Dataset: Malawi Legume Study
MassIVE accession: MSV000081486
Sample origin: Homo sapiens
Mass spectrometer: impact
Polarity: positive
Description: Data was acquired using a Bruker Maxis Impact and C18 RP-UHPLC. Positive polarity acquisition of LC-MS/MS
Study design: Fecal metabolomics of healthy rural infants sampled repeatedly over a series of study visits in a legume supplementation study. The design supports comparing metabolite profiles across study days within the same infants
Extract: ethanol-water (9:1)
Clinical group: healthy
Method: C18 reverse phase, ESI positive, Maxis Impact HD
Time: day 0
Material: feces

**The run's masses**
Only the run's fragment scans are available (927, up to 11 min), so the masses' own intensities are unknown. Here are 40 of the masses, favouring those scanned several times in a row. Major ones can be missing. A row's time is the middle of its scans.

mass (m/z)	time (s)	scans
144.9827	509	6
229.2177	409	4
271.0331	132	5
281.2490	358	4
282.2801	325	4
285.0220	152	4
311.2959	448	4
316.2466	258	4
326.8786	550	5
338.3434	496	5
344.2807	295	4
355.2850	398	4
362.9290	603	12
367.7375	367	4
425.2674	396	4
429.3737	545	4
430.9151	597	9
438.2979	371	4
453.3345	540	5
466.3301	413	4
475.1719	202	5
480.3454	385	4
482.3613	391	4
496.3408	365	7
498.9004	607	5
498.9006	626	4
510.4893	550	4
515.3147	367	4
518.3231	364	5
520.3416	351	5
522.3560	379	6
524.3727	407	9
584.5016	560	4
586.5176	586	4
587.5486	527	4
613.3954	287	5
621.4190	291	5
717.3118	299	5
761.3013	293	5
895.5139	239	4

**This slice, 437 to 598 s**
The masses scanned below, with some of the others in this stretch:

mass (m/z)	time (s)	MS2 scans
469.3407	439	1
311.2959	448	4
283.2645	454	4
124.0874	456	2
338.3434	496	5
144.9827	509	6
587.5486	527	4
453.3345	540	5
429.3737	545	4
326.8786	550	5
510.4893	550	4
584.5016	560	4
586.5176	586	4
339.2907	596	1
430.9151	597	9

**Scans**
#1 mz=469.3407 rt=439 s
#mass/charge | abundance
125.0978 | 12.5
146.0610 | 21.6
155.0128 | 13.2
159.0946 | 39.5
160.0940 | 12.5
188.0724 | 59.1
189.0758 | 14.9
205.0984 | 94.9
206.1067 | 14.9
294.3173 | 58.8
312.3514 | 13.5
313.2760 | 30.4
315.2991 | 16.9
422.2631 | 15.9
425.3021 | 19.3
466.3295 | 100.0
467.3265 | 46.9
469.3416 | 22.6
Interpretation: The ion is C29H45N2O3+. A better scan would help confirm this.

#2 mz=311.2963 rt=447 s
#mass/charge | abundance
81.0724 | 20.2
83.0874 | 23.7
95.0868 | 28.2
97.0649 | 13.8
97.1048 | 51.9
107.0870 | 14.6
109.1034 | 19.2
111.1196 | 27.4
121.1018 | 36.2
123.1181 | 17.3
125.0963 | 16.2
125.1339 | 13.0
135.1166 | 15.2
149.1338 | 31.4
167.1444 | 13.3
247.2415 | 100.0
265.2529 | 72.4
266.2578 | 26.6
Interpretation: The ion is C20H39O2+.

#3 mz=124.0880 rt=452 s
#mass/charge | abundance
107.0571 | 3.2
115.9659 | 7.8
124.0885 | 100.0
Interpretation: Tentative composition C6H10N3+. A better scan would help confirm this.

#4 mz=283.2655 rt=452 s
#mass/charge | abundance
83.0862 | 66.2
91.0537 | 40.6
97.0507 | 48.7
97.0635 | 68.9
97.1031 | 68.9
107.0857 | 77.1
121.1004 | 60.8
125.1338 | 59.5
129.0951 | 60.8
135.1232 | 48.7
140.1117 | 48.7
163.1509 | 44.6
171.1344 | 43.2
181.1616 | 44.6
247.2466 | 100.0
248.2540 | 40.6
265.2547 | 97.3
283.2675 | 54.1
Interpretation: Neutral losses: H2O to 265.2547. Low-mass fragments fit 125.1338 C9H17+, 83.0862 C6H11+.

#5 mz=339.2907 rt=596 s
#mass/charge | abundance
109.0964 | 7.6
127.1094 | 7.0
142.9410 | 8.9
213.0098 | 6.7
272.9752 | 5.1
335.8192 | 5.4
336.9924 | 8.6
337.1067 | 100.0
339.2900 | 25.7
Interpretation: The ion is C21H39O3+. Possibly formed in the source.

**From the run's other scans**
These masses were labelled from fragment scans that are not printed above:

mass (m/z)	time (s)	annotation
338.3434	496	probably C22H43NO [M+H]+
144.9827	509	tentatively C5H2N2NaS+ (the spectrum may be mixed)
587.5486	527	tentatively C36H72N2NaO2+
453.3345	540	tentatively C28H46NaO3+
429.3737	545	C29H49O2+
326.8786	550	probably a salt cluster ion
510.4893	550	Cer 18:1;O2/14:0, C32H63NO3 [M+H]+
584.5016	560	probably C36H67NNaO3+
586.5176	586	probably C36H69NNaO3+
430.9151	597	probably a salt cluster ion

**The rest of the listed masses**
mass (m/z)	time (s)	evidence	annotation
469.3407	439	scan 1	probably C29H45N2O3+
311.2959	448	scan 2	probably C20H39O2+
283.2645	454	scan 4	unknown
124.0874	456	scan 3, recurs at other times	tentatively C6H10N3+ (perhaps background, or a peak's tail)
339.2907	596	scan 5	probably C21H39O3+